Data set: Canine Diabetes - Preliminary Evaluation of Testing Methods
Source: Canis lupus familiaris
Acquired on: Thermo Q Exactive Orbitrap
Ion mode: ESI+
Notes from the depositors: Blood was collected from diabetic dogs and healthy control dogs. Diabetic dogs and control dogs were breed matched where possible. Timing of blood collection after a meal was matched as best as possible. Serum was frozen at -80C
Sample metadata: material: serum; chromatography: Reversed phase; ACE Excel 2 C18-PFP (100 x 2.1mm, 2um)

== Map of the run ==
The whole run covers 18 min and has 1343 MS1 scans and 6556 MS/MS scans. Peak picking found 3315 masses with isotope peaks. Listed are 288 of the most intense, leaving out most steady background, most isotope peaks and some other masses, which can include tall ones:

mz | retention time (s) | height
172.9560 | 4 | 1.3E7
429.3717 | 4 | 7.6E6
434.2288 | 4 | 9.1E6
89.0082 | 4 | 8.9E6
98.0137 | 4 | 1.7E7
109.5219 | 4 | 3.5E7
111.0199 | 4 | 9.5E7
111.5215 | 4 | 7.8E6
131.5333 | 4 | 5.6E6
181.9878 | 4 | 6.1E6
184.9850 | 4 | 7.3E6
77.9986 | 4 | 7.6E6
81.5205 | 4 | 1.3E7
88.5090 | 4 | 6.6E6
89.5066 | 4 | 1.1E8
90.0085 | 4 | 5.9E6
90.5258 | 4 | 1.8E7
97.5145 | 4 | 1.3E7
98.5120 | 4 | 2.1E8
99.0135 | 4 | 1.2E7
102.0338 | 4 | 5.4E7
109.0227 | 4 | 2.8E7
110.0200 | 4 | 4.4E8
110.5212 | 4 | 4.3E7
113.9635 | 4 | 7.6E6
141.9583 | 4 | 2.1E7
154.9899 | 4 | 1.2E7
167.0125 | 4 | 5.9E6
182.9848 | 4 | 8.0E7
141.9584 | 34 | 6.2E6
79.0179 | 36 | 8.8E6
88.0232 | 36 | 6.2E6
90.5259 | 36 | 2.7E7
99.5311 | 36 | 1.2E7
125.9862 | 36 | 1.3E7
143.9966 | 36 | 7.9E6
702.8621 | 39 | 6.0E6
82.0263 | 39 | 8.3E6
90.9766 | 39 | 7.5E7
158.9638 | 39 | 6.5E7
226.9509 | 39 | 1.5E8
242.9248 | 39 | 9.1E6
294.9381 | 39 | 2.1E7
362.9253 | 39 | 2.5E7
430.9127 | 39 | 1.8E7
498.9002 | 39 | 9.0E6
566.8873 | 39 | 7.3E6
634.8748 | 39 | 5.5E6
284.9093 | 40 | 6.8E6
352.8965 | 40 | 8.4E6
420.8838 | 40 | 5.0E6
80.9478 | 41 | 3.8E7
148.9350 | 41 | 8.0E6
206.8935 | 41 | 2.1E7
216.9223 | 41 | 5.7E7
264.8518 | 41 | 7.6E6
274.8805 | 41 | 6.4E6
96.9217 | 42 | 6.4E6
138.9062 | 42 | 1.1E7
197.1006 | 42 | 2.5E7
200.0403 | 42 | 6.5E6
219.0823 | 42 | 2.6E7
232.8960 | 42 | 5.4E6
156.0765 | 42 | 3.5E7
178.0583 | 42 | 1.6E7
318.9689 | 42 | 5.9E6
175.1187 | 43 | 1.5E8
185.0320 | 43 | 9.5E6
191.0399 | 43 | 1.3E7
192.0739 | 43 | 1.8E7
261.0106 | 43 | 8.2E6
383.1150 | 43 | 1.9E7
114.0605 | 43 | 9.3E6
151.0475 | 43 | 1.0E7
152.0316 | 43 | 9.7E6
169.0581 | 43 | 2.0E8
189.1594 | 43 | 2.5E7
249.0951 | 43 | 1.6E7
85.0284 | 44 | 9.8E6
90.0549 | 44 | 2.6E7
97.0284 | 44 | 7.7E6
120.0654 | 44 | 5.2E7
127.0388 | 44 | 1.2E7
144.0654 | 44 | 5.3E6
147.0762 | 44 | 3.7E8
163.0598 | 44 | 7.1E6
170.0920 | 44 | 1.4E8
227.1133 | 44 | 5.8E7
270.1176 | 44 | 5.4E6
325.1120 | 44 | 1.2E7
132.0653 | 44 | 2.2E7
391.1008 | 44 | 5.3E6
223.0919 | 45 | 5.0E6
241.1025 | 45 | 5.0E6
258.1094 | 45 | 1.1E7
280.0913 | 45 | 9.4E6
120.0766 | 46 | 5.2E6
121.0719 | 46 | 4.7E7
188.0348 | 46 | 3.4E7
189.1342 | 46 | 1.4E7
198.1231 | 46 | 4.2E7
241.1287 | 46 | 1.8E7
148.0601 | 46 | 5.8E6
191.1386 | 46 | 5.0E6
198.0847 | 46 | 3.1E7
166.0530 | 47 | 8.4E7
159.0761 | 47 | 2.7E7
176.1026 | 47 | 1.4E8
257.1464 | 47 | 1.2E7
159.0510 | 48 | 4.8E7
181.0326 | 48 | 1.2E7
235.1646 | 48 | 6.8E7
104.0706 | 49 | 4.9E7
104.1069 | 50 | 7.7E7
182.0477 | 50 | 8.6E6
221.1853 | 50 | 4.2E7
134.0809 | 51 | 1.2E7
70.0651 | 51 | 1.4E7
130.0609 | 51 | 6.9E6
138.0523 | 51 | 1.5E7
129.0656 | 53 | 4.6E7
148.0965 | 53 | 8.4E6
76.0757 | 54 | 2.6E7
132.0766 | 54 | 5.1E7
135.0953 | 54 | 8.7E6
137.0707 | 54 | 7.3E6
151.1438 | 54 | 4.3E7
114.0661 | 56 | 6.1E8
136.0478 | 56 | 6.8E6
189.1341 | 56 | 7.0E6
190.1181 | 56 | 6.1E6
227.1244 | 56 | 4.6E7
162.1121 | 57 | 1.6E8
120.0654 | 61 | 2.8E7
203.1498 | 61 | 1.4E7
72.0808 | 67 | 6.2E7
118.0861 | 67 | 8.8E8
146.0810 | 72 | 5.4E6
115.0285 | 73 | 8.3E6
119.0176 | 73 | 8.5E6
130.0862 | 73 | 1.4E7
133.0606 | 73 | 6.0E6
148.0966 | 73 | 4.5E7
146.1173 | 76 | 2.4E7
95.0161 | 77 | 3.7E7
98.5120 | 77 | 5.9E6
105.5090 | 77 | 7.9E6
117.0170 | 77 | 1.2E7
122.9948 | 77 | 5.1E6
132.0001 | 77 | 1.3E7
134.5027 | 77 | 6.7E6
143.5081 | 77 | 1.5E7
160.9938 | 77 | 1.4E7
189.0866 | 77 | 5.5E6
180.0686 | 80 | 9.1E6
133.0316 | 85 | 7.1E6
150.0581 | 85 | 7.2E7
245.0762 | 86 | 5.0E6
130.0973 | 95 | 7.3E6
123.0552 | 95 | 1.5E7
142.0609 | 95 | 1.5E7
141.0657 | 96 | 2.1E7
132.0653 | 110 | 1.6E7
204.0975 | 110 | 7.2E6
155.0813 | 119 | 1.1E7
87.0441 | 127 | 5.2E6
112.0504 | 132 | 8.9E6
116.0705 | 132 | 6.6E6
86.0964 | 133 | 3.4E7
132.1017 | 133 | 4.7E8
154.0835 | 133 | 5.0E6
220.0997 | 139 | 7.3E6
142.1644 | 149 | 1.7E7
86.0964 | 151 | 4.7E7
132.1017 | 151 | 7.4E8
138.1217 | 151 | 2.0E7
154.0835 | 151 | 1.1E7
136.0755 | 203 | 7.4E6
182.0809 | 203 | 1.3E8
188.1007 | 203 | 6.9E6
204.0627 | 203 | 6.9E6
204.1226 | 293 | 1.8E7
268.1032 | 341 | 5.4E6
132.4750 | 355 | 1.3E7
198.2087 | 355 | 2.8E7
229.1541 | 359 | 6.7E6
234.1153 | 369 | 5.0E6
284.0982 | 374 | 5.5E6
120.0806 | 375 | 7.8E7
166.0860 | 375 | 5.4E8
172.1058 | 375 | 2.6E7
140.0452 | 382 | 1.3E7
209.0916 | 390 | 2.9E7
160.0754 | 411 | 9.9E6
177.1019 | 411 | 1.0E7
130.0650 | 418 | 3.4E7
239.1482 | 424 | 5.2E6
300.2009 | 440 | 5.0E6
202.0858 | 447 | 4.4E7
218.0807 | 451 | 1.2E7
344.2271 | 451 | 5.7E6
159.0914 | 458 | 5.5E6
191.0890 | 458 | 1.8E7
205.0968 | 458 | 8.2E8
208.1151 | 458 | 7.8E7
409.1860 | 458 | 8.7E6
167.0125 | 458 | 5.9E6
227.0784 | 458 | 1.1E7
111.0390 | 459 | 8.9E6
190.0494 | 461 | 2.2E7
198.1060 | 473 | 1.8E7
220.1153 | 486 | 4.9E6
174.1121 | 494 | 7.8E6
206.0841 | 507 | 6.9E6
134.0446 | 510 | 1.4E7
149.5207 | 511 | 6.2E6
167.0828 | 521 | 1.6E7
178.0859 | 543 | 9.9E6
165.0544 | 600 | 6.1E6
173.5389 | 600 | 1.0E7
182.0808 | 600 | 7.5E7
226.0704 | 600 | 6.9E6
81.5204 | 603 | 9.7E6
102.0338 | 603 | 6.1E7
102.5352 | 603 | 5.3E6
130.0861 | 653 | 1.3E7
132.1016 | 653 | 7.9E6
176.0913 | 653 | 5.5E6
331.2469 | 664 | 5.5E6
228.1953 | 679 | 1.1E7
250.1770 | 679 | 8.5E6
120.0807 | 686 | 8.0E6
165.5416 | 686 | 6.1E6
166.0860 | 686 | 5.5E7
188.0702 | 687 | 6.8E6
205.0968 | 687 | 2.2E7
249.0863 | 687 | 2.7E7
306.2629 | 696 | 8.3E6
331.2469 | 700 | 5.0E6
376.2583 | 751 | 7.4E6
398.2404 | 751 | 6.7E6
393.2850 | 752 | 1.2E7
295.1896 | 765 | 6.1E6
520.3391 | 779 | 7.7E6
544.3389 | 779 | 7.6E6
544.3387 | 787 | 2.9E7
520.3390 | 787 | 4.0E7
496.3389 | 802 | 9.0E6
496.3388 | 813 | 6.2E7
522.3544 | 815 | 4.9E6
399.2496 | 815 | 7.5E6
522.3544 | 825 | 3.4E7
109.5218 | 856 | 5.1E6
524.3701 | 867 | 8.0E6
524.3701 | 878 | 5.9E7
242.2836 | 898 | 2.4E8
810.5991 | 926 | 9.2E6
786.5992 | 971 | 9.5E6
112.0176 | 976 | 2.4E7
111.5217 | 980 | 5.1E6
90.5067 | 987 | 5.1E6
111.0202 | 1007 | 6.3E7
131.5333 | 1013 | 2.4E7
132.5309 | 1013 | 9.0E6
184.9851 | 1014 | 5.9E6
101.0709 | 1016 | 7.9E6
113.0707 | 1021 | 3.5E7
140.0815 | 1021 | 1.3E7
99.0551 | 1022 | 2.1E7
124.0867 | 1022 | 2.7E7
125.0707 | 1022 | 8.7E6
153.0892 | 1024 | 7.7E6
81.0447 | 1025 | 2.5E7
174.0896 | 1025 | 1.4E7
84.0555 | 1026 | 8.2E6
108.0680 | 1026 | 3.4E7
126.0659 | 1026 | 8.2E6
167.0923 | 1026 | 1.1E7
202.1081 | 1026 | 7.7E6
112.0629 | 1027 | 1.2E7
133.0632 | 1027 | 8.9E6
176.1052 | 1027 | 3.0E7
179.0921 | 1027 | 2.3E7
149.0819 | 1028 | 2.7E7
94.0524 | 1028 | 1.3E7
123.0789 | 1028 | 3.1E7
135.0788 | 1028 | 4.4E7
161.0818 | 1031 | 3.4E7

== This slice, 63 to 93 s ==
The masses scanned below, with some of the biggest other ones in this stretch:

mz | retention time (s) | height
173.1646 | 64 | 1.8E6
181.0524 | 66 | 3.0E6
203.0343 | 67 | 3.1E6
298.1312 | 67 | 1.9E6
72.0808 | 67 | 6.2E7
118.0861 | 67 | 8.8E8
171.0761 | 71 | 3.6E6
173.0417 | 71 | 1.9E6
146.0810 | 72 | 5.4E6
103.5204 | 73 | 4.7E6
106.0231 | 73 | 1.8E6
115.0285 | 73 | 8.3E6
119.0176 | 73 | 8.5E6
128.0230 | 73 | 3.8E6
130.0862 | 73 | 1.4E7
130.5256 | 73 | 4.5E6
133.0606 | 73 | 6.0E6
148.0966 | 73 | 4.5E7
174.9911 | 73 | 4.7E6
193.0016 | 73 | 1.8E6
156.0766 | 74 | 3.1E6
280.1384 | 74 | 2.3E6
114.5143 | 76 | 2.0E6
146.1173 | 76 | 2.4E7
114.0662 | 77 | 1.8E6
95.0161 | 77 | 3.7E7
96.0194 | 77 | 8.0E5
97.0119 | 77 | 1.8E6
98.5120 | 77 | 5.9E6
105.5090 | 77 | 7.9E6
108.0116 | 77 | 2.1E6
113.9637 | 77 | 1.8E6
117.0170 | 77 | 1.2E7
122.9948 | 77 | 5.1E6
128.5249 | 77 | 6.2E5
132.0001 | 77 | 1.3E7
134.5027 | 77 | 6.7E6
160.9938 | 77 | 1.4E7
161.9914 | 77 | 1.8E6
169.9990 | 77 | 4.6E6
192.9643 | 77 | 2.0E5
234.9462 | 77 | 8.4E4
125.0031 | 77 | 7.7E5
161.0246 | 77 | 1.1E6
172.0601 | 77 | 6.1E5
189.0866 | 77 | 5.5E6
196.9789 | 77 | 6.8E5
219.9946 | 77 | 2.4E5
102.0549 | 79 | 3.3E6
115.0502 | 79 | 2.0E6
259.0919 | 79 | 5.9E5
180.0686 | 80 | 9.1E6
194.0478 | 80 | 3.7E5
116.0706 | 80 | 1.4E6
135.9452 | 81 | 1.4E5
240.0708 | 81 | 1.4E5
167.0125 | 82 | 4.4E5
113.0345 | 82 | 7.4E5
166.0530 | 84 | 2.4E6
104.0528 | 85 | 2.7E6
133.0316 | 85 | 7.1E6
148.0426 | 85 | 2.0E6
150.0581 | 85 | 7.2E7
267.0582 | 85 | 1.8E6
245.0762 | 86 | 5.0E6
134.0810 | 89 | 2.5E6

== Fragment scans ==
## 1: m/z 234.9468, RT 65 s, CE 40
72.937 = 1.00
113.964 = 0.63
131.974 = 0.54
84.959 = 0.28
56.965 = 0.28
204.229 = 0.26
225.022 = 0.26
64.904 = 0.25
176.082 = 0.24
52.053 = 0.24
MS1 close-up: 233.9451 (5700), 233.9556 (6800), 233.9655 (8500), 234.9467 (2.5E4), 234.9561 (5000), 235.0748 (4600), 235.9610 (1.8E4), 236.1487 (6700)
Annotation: Reads as inorganic or metal-containing ion.

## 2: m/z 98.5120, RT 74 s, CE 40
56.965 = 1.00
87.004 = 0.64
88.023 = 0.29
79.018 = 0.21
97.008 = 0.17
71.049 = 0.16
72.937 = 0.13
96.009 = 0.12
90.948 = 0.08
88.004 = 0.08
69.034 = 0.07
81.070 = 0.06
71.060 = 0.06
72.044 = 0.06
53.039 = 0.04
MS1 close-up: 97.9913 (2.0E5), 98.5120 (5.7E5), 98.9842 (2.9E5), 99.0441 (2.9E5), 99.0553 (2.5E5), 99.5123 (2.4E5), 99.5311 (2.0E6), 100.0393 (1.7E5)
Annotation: Unassigned. The spectrum may be mixed.

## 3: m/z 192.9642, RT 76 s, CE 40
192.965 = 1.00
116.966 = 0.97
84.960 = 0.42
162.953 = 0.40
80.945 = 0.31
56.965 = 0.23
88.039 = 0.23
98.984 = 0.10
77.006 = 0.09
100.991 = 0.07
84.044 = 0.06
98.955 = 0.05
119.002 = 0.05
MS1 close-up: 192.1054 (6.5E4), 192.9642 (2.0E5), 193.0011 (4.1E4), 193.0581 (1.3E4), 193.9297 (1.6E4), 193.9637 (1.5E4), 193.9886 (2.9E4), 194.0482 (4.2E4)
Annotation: Reads as inorganic or metal-containing ion.

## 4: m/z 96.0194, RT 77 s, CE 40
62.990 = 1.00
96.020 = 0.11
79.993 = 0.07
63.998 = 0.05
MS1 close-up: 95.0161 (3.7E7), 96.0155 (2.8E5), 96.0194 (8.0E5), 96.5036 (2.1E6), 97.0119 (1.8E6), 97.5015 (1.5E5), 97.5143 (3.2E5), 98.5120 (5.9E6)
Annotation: [M+H]+ of C2H6O2S; best candidate, uncertain: Methylsulfonylmethane, CS(C)(=O)=O. What was isolated is the M+1 isotope of that ion. The spectrum may be mixed.

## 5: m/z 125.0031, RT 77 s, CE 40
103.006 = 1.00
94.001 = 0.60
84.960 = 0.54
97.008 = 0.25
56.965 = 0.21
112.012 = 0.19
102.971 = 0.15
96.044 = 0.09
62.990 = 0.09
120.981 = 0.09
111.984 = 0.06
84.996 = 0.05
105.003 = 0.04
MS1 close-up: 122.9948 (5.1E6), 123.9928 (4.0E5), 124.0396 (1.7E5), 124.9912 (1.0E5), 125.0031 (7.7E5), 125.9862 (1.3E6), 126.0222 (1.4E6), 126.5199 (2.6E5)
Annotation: Mass differences fit CO to 97.008.

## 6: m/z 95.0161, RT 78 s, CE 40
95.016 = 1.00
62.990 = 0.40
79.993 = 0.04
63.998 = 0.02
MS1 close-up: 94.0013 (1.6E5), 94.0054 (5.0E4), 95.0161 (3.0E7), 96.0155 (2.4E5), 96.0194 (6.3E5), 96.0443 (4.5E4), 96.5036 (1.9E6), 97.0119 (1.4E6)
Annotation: The ion is C2H7O2S+.

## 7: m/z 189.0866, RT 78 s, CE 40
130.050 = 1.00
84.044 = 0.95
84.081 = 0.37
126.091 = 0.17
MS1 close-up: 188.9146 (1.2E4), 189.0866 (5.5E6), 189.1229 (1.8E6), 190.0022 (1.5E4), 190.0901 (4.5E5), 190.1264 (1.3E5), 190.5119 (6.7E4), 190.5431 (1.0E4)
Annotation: Fragment formulas: 130.050 C5H8NO3+, 84.044 C4H6NO+. Level 2: Aceglutamide | C7H12N2O4 | [M+H]+ | CC(O)=NC(CCC(=N)O)C(=O)O

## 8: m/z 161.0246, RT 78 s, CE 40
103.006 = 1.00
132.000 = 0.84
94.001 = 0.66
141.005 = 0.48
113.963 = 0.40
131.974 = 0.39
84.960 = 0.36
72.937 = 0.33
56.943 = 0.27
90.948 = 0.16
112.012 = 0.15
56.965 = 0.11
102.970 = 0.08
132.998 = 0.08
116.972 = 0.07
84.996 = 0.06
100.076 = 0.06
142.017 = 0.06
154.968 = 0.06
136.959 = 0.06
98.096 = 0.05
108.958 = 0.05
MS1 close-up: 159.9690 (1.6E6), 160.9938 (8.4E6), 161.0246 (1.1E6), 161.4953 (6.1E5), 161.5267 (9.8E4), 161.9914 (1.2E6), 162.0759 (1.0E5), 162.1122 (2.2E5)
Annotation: No confident match or formula. The spectrum may be mixed.

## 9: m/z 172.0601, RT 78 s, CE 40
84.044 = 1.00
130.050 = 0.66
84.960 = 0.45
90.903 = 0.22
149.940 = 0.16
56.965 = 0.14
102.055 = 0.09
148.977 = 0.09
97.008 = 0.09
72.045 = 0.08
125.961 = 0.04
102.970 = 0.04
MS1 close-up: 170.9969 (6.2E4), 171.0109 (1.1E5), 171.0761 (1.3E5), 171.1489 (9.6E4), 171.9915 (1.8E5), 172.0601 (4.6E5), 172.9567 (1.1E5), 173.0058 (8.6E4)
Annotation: Comes out with scan 7, and together they fit one molecule, C7H12N2O4, as [M+H]+ there and [M+H-NH3]+ here. That would make the ion C7H10NO4+.
Ranked candidates: N-acetyl-dl-glutamic acid, CC(=O)NC(CCC(=O)O)C(=O)O as [M+H-H2O]+ (28%); 1-acetyl-5-oxopyrrolidine-2-carboxylic acid, CC(=O)N1C(=O)CCC1C(=O)O as [M+H]+ (6%); acetyl 5-oxopyrrolidine-2-carboxylate, CC(=O)OC(=O)C1CCC(=O)N1 as [M+H]+ (3%); not listed (63%)

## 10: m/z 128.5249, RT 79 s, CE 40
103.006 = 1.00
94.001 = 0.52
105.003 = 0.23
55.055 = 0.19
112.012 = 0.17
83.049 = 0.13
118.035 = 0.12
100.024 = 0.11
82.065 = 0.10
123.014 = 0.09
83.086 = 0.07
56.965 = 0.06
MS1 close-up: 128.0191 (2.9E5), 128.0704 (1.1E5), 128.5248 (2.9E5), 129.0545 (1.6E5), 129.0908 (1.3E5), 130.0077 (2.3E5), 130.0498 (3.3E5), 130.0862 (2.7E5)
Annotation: Unassigned. The spectrum may be mixed.

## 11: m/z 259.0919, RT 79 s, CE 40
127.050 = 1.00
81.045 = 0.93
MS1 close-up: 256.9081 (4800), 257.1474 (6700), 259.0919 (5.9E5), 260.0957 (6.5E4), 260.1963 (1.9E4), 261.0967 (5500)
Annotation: Mass differences fit C5H8O4 to 127.050. Tentatively Imidazoleacetic acid riboside, O=C(O)Cc1cn(C2OC(CO)C(O)C2O)cn1 or a related isomer (C10H14N2O6, [M+H]+).
Ranked candidates for C10H14N2O6 [M+H]+: Imidazoleacetic acid riboside, O=C(O)Cc1cn(C2OC(CO)C(O)C2O)cn1 (41%); not listed (59%)

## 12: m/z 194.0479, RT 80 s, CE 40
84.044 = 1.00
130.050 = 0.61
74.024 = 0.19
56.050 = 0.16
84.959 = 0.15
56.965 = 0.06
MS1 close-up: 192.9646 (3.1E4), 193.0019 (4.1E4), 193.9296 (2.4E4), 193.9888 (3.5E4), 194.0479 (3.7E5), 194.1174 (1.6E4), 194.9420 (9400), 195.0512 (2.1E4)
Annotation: Assigned ions: 130.050 C5H8NO3+, 84.044 C4H6NO+, 74.024 C2H4NO2+, 56.050 C3H6N+. Likely formula C6H11NO4S ([M+H]+, ion C6H12NO4S+). Class: Carboxylic acids and derivatives.

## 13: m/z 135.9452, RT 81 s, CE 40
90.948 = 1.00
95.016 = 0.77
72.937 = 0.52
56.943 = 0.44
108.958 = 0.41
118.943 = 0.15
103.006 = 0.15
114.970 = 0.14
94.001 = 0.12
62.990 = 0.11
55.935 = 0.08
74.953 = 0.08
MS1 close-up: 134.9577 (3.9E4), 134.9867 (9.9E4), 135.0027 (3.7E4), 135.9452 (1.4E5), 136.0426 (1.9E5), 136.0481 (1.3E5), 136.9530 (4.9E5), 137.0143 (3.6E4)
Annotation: Reads as inorganic or metal-containing ion. The spectrum may be mixed.

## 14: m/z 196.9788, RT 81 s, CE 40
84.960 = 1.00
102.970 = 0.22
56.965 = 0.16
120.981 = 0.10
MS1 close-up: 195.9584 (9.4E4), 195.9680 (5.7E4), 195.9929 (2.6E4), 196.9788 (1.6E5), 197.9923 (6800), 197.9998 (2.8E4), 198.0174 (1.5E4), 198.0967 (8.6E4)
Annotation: Reads as inorganic or metal-containing ion.

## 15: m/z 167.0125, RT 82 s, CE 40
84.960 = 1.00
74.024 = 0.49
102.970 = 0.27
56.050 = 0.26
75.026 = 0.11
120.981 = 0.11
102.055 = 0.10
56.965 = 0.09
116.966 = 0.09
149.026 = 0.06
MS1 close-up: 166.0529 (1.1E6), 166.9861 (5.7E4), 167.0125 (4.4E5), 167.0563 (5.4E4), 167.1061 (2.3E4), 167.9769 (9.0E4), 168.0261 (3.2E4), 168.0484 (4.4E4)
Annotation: Reads as calcium adduct ion (CaC5H7N2O2+). A better scan would help confirm this.

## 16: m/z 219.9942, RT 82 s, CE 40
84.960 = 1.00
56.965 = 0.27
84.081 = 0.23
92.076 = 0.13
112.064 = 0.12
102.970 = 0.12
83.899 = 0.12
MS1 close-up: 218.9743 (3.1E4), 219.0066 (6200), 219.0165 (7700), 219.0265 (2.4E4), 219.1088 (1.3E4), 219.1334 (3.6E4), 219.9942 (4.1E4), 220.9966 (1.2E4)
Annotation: Reads as inorganic or metal-containing ion.

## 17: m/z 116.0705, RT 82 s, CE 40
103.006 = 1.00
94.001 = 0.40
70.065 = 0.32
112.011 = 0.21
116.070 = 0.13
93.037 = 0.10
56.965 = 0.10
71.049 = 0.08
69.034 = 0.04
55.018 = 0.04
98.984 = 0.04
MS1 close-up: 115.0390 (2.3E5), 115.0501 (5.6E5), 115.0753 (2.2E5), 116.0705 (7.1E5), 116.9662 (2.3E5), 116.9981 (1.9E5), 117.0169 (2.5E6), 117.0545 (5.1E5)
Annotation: Mass differences fit CH2O2 to 70.065. Fragments: 71.049 C4H7O+, 70.065 C4H8N+, 69.034 C4H5O+, 55.018 C3H3O+. Best ion formula, uncertain: C5H10NO2+. Much of the strong signal is not assigned to this ion.

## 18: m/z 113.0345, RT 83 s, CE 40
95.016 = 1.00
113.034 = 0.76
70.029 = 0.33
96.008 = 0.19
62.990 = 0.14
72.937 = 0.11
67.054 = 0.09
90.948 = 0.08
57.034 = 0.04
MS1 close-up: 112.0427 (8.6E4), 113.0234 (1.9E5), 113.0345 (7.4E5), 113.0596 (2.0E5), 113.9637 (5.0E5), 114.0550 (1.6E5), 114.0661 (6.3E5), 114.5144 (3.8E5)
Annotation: Mass differences fit NH3 to 96.008, HNCO to 70.029. Assigned ions: 96.008 C4H2NO2+, 70.029 C3H4NO+. The ion is C4H5N2O2+.

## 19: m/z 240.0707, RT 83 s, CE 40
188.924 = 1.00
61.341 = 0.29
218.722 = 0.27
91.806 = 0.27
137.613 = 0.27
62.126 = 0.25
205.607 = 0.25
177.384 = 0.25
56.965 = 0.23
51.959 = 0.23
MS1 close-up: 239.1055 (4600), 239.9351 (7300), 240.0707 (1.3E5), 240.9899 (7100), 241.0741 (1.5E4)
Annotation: Best ion formula, uncertain: C8H16NO5S+. What was isolated is the M+2 isotope of that ion.

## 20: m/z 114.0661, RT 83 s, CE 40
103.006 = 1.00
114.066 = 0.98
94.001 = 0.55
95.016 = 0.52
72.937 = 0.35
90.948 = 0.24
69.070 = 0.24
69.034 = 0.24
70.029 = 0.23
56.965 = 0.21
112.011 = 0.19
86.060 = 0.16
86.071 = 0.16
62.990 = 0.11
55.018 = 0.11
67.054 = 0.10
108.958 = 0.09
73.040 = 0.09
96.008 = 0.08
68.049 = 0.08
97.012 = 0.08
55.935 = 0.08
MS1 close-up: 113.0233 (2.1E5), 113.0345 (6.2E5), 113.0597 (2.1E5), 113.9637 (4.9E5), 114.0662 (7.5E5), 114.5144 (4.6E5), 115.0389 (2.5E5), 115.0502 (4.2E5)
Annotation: Best ion formula, uncertain: C4H8N3O+. A better scan would help confirm this. Much of the strong signal is not assigned to this ion. The spectrum may be mixed.

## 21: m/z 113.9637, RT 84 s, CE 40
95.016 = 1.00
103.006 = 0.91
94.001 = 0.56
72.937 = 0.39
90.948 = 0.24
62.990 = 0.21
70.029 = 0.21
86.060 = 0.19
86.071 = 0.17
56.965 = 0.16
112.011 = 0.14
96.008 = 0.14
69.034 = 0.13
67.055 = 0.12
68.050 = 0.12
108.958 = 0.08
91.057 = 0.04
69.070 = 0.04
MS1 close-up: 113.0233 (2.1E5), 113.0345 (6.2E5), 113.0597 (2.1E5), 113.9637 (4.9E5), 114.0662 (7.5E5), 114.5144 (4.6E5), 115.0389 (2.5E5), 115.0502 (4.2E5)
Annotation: Reads as iron adduct ion (FeC2H4NO+). A better scan would help confirm this. The spectrum may be mixed.

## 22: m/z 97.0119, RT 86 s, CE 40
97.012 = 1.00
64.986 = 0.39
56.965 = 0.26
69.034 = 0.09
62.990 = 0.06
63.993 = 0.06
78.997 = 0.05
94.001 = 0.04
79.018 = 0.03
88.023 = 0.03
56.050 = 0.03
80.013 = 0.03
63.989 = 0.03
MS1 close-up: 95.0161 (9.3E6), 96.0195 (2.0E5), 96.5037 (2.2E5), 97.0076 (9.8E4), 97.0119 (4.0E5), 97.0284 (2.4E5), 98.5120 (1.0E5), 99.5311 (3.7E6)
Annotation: Mass differences fit CH4O to 64.986. The spectrum may be mixed.

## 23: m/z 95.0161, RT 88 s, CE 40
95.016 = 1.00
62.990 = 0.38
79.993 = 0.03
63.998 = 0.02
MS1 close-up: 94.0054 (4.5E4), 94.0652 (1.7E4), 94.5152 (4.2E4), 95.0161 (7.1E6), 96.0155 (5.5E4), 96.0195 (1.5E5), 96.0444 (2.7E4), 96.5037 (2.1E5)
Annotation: The ion is C2H7O2S+.

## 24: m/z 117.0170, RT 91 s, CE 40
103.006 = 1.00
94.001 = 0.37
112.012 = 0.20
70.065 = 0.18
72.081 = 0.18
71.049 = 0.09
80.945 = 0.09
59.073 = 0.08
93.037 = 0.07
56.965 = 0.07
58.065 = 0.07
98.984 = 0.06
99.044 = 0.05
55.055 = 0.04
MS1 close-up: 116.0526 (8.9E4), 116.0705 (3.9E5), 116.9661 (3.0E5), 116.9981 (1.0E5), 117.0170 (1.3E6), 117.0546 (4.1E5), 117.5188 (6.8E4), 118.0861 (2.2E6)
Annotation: Unassigned.

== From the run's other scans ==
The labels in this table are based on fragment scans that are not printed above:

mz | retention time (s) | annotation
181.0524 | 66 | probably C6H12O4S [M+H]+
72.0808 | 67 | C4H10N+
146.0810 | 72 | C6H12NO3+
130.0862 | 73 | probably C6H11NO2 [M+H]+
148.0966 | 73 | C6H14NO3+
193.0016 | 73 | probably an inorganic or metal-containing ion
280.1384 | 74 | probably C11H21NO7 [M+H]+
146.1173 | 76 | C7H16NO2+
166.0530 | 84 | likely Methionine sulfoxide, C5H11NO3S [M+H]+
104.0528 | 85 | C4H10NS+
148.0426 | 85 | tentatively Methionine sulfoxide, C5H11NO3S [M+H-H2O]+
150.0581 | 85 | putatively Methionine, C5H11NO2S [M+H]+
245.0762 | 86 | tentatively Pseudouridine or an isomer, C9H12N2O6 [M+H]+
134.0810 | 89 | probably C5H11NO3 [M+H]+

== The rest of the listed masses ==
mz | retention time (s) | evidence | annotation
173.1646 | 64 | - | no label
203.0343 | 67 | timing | probably [M+Na]+ of the molecule that gives 181.0524 (C6H12O4S)
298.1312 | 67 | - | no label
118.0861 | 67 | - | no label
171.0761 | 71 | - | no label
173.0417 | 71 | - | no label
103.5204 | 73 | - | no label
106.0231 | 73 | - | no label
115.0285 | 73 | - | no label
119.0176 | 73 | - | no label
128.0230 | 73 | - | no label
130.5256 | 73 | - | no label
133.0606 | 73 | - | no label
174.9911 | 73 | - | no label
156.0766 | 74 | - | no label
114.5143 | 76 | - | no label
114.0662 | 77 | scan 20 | tentatively C4H8N3O+ (the spectrum may be mixed)
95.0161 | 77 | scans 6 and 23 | C2H7O2S+
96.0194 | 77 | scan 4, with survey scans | probably an isotope peak of 95.0161
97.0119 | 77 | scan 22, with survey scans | probably an isotope peak of 95.0161
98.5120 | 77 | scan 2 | no label
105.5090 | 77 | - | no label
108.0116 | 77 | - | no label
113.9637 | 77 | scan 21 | probably an iron adduct ion
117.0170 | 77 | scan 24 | no label
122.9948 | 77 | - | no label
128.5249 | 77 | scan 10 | no label
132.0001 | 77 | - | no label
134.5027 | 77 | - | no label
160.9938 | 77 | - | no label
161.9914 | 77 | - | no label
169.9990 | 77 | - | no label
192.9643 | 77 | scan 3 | probably an inorganic or metal-containing ion
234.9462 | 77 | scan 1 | probably an inorganic or metal-containing ion
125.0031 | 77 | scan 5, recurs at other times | no label (perhaps background, or a peak's tail)
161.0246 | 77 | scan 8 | no label
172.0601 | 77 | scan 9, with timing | probably [M+H-NH3]+ of the molecule that gives 189.0866 (putatively Aceglutamide)
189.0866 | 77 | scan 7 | putatively Aceglutamide, C7H12N2O4 [M+H]+
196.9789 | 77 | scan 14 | probably an inorganic or metal-containing ion
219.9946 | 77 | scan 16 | probably an inorganic or metal-containing ion
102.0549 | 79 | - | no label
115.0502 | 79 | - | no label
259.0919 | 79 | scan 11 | tentatively Imidazoleacetic acid riboside or an isomer, C10H14N2O6 [M+H]+
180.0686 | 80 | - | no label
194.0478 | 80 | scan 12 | probably C6H11NO4S [M+H]+
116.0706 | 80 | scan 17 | tentatively C5H10NO2+ (the spectrum may be mixed)
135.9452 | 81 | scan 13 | probably an inorganic or metal-containing ion
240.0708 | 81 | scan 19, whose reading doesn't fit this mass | no label
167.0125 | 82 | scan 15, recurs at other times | probably a calcium adduct ion (perhaps background, or a peak's tail)
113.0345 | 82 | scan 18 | probably C4H5N2O2+
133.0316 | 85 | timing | probably [M+H-NH3]+ of the molecule that gives 150.0581 (putatively Methionine)
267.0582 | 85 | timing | probably [M+Na]+ of the molecule that gives 245.0762 (tentatively Pseudouridine or an isomer)

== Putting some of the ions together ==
- At 66 s, 2 masses probably come from one molecule, C6H12O4S: 181.0524 [M+H]+ and 203.0343 [M+Na]+.
- At 77 s, 2 masses probably come from one molecule, putatively Aceglutamide (C7H12N2O4): 189.0866 [M+H]+ and 172.0601 [M+H-NH3]+.
- At 85 s, 2 masses probably come from one molecule, putatively Methionine (C5H11NO2S): 150.0581 [M+H]+ and 133.0316 [M+H-NH3]+.
- At 86 s, 2 masses probably come from one molecule, tentatively Pseudouridine or an isomer (C9H12N2O6): 245.0762 [M+H]+ and 267.0582 [M+Na]+.